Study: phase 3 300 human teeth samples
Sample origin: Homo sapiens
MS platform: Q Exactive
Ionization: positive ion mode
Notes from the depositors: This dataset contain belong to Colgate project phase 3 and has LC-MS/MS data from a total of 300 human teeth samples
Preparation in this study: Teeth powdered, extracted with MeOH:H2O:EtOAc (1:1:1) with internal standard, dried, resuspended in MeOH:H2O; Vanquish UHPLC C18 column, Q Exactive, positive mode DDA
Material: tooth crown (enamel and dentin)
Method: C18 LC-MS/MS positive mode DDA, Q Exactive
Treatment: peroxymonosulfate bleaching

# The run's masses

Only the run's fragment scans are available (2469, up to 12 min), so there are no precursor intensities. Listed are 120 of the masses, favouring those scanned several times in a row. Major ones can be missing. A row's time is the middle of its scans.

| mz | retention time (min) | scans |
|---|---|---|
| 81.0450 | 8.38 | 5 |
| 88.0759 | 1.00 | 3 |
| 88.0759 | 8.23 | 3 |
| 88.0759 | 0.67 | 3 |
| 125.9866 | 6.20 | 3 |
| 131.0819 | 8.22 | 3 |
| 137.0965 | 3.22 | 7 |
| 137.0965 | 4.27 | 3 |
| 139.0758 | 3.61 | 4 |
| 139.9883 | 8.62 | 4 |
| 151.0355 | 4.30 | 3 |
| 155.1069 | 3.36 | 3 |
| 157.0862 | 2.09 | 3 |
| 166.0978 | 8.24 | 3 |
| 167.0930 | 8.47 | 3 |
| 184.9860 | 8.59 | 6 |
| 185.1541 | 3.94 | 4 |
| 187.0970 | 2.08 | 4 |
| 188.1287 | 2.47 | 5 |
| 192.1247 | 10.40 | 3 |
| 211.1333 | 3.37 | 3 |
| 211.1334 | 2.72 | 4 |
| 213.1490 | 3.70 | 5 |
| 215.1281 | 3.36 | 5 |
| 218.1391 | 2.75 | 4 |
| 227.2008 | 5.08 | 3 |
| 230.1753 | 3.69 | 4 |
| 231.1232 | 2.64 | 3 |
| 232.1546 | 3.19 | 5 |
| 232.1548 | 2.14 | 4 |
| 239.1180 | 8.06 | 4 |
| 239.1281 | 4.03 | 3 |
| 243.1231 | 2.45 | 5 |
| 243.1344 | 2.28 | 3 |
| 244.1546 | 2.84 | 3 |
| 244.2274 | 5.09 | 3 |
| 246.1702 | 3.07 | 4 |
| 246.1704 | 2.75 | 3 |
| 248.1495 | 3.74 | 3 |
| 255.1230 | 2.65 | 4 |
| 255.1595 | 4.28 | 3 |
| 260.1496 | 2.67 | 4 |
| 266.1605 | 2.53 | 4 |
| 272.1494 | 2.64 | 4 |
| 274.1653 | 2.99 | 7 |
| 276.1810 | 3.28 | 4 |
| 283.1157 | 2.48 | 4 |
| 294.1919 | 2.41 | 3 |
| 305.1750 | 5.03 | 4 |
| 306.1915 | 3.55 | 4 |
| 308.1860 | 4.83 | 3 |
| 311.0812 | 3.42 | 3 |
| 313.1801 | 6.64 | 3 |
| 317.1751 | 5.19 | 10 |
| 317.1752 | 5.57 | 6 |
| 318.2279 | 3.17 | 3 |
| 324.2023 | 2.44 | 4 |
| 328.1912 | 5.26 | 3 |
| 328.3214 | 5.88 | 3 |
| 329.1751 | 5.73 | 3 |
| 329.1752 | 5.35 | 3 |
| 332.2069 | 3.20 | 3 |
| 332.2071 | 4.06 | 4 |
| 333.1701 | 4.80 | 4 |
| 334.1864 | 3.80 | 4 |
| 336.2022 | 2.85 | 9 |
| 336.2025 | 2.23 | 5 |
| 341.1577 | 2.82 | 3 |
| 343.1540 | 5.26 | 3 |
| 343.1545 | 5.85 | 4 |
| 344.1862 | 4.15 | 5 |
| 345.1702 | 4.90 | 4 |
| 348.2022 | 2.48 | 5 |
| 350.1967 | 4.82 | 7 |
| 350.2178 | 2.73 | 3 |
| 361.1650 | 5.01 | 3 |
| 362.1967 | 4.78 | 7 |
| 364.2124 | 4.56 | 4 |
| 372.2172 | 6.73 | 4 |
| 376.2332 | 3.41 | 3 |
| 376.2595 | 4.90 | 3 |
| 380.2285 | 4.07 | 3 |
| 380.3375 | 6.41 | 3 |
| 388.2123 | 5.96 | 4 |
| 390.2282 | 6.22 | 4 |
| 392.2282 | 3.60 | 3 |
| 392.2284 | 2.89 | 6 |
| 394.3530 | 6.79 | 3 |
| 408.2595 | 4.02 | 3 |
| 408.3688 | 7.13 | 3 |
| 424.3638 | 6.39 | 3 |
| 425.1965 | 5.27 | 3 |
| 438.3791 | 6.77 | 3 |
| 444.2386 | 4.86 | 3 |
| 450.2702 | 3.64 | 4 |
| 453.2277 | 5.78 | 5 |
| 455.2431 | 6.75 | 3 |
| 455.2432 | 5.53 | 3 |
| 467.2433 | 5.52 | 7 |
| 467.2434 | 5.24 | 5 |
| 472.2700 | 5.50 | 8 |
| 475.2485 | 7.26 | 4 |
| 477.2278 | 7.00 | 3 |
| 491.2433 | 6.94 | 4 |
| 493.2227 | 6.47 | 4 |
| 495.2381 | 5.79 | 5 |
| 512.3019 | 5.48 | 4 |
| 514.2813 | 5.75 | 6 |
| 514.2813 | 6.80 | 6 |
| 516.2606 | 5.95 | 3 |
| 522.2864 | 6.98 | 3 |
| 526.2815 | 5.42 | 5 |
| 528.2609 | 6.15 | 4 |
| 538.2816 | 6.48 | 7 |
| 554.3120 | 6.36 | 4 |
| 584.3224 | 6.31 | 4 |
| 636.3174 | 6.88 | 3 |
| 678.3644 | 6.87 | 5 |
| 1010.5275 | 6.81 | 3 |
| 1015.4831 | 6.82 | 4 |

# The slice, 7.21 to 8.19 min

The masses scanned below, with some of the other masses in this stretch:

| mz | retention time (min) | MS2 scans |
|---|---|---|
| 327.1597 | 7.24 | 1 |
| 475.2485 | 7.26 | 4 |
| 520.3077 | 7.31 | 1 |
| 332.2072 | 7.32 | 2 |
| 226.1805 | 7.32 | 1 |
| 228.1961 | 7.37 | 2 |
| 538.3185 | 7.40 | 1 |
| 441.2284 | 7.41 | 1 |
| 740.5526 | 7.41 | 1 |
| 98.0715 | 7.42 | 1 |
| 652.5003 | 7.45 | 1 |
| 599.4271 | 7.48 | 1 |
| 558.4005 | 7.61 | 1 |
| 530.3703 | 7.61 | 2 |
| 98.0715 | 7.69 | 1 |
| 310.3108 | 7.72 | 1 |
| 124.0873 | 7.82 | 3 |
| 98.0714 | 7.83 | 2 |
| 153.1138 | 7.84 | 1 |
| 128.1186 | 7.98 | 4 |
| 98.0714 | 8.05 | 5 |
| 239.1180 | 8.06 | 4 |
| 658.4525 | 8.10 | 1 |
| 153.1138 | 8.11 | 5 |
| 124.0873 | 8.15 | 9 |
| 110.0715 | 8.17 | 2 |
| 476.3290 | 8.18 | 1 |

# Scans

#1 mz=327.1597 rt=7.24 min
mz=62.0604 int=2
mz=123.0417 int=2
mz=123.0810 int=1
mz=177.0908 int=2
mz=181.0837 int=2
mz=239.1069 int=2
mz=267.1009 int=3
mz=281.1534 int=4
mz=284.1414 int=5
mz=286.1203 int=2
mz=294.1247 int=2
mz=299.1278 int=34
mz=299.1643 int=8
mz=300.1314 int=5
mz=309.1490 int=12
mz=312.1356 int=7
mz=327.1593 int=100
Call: Fragments: 309.1490 C20H21O3+, 299.1643 C19H23O3+, 299.1278 C18H19O4+, 281.1534 C19H21O2+. Ion formula C20H23O4+; adduct and structure open. Confidence 1.00.

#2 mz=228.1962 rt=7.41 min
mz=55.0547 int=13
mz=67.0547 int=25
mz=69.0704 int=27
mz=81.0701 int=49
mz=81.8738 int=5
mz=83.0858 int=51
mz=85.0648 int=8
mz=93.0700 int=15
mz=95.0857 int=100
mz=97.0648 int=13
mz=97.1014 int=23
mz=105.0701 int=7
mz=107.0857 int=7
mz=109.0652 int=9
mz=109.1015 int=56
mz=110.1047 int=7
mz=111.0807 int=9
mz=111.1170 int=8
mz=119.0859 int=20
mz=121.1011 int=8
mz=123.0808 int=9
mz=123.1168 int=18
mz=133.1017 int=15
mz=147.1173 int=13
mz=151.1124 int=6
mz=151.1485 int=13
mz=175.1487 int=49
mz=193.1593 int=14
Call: Fragments: 109.1015 C8H13+, 95.0857 C7H11+, 83.0858 C6H11+, 81.0701 C6H9+. Ion formula C13H26NO2+; adduct and structure open. Confidence 1.00. Class: Fatty Acyls.

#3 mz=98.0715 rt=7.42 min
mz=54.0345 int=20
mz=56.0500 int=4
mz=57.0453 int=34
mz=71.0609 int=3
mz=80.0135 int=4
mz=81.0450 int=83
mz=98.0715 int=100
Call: Fragment formulas: 81.0450 C4H5N2+, 57.0453 C2H5N2+. Ion formula C4H8N3+; adduct and structure open. Confidence 1.00.

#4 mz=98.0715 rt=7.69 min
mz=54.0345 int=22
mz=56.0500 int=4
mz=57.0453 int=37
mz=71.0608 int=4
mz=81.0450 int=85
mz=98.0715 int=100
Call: Fragments: 81.0450 C4H5N2+, 57.0453 C2H5N2+, 54.0345 C3H4N+. Ion formula C4H8N3+; adduct and structure open. Confidence 1.00.

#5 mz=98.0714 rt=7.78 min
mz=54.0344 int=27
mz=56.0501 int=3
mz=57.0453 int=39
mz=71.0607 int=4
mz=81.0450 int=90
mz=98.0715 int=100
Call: Assigned product ions: 81.0450 C4H5N2+, 57.0453 C2H5N2+, 54.0344 C3H4N+. Ion formula C4H8N3+; adduct and structure open. Confidence 1.00.

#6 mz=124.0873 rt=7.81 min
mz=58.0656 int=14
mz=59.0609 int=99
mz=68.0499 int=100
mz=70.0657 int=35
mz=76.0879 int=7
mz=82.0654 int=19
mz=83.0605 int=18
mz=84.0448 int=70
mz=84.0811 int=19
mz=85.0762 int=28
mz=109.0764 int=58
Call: Fragments: 68.0499 C4H6N+, 59.0609 C2H7N2+. Ion formula C6H10N3+; adduct and structure open. Confidence 0.94.

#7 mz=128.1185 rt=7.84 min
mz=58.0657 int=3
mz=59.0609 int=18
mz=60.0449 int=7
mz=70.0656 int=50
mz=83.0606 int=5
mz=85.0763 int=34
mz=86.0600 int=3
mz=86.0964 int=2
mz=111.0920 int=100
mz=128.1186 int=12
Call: Fragment formulas: 111.0920 C6H11N2+, 85.0763 C4H9N2+, 83.0606 C4H7N2+, 70.0656 C4H8N+, 59.0609 C2H7N2+. Ion formula C6H14N3+; adduct and structure open. Confidence 1.00.
Possible structures for C6H13N3 [M+H]+ (probability):
  2-(2-methyl-4,5-dihydroimidazol-1-yl)ethanamine, CC1=NCCN1CCN (0.10)
  not listed (0.90)

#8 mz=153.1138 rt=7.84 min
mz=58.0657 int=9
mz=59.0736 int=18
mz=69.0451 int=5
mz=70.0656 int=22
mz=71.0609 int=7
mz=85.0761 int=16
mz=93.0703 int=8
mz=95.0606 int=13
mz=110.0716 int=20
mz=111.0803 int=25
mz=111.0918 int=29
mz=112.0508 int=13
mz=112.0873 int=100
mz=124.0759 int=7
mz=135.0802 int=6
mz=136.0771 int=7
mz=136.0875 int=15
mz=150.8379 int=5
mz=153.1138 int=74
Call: Ion formula C7H13N4+; adduct and structure open. Confidence 1.00.

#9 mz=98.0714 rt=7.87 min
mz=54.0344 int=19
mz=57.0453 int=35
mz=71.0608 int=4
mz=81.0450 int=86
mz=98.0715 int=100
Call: Peaks explained: 81.0450 C4H5N2+, 57.0453 C2H5N2+, 54.0344 C3H4N+. Ion formula C4H8N3+; adduct and structure open. Confidence 1.00.

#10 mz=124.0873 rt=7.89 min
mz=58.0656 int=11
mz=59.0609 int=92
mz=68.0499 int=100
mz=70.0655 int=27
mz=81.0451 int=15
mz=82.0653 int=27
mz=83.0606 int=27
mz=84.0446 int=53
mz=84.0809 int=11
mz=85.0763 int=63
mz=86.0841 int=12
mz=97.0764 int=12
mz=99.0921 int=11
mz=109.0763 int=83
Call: Fragment formulas: 85.0763 C4H9N2+, 68.0499 C4H6N+, 59.0609 C2H7N2+. Ion formula C6H10N3+; adduct and structure open. Confidence 0.94.

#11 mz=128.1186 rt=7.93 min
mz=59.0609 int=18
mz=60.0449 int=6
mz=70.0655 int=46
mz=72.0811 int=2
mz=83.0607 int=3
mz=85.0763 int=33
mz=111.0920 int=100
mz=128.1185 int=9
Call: Fragment formulas: 111.0920 C6H11N2+, 85.0763 C4H9N2+, 70.0655 C4H8N+, 59.0609 C2H7N2+. Ion formula C6H14N3+; adduct and structure open. Confidence 1.00.
Possible structures for C6H13N3 [M+H]+ (probability):
  2-(2-methyl-4,5-dihydroimidazol-1-yl)ethanamine, CC1=NCCN1CCN (0.10)
  not listed (0.90)

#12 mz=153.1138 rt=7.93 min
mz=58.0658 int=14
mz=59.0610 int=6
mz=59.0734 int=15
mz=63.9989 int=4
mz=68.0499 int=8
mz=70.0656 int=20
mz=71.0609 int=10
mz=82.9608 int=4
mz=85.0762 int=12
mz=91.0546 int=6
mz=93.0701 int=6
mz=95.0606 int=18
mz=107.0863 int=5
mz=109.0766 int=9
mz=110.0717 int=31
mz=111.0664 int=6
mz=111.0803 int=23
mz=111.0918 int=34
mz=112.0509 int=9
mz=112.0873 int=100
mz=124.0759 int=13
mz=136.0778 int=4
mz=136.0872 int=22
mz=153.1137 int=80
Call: Assigned ions: 112.0873 C5H10N3+, 111.0918 C6H11N2+, 110.0717 C5H8N3+. Ion formula C7H13N4+; adduct and structure open. Confidence 1.00.

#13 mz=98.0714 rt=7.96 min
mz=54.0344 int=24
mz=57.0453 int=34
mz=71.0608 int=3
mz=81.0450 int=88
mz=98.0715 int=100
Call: Fragment formulas: 81.0450 C4H5N2+, 57.0453 C2H5N2+. Ion formula C4H8N3+; adduct and structure open. Confidence 1.00.

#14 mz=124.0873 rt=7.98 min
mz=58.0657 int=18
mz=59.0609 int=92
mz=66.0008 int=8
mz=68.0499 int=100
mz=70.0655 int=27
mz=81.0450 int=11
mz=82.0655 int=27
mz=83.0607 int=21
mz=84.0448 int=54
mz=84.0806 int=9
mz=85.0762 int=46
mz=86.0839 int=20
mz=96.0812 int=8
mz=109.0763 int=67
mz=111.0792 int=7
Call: Fragments: 85.0762 C4H9N2+, 82.0655 C5H8N+, 68.0499 C4H6N+, 59.0609 C2H7N2+. Ion formula C6H10N3+; adduct and structure open. Confidence 0.94.

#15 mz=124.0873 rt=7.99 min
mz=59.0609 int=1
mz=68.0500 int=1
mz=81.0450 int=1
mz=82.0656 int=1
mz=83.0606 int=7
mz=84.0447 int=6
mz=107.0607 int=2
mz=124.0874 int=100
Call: Assigned product ions: 107.0607 C6H7N2+, 83.0606 C4H7N2+, 81.0450 C4H5N2+. Ion formula C6H10N3+; adduct and structure open. Confidence 0.96.

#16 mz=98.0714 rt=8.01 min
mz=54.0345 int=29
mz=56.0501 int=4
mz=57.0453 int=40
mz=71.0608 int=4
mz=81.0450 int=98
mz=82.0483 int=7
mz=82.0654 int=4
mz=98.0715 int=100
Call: Fragment formulas: 81.0450 C4H5N2+, 71.0608 C3H7N2+, 57.0453 C2H5N2+, 54.0345 C3H4N+. Ion formula C4H8N3+; adduct and structure open. Confidence 1.00.

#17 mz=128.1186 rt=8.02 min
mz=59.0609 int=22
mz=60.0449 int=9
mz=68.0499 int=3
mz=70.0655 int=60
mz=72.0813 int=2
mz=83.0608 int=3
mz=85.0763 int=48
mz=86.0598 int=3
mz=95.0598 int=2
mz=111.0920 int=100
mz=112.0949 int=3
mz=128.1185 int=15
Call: Fragment formulas: 111.0920 C6H11N2+, 85.0763 C4H9N2+, 70.0655 C4H8N+, 59.0609 C2H7N2+. Ion formula C6H14N3+; adduct and structure open. Confidence 1.00.
Possible structures for C6H13N3 [M+H]+ (probability):
  2-(2-methyl-4,5-dihydroimidazol-1-yl)ethanamine, CC1=NCCN1CCN (0.10)
  not listed (0.90)

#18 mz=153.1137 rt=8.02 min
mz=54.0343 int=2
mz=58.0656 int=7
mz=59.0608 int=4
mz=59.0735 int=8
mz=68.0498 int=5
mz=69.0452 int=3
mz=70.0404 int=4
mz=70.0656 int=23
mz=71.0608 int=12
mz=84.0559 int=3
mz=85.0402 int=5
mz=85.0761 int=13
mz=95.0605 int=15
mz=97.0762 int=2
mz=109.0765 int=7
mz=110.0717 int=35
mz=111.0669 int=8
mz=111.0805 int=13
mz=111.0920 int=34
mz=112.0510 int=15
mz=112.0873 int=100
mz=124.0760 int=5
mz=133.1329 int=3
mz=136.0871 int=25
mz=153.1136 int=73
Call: Fragment formulas: 136.0871 C7H10N3+, 112.0873 C5H10N3+, 111.0920 C6H11N2+, 110.0717 C5H8N3+. Ion formula C7H13N4+; adduct and structure open. Confidence 0.98.

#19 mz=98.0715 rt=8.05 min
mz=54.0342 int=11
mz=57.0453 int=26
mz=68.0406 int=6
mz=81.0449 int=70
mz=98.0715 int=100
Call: Peaks explained: 81.0449 C4H5N2+, 57.0453 C2H5N2+, 54.0342 C3H4N+. Ion formula C4H8N3+; adduct and structure open. Confidence 1.00.

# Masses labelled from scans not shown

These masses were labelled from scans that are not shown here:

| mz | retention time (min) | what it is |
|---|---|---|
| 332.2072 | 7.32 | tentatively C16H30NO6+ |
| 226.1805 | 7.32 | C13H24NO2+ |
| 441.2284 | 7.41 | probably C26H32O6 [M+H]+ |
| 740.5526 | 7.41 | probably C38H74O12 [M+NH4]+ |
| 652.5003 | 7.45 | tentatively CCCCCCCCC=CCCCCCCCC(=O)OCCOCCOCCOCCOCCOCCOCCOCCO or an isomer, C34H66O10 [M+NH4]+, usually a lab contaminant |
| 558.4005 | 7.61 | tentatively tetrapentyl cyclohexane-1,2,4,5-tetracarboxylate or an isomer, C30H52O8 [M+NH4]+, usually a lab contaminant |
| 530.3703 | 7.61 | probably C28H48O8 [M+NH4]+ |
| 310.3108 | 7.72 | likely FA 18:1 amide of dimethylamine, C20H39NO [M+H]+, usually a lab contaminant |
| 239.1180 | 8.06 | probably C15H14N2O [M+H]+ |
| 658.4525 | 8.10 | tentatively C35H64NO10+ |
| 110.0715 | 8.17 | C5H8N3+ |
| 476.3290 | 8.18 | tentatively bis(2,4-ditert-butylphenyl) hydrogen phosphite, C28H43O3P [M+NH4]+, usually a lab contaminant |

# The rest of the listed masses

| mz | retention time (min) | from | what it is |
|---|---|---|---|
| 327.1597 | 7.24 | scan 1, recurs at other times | C20H23O4+ (perhaps background, or a peak's tail) |
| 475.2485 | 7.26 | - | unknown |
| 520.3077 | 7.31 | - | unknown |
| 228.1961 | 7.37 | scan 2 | C13H26NO2+ |
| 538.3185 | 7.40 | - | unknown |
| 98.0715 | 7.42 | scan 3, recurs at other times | C4H8N3+ (perhaps background, or a peak's tail) |
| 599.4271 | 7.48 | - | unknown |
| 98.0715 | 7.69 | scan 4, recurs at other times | C4H8N3+ (perhaps background, or a peak's tail) |
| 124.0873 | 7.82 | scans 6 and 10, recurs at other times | C6H10N3+ (perhaps background, or a peak's tail) |
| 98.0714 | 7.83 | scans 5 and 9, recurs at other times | C4H8N3+ (perhaps background, or a peak's tail) |
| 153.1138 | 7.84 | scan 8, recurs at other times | C7H13N4+ (perhaps background, or a peak's tail) |
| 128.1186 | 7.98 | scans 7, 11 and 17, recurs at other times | C6H14N3+ (perhaps background, or a peak's tail) |
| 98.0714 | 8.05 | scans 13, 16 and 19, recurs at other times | C4H8N3+ (perhaps background, or a peak's tail) |
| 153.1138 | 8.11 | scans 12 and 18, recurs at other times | C7H13N4+ (perhaps background, or a peak's tail) |
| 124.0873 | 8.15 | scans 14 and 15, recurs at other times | C6H10N3+ (perhaps background, or a peak's tail) |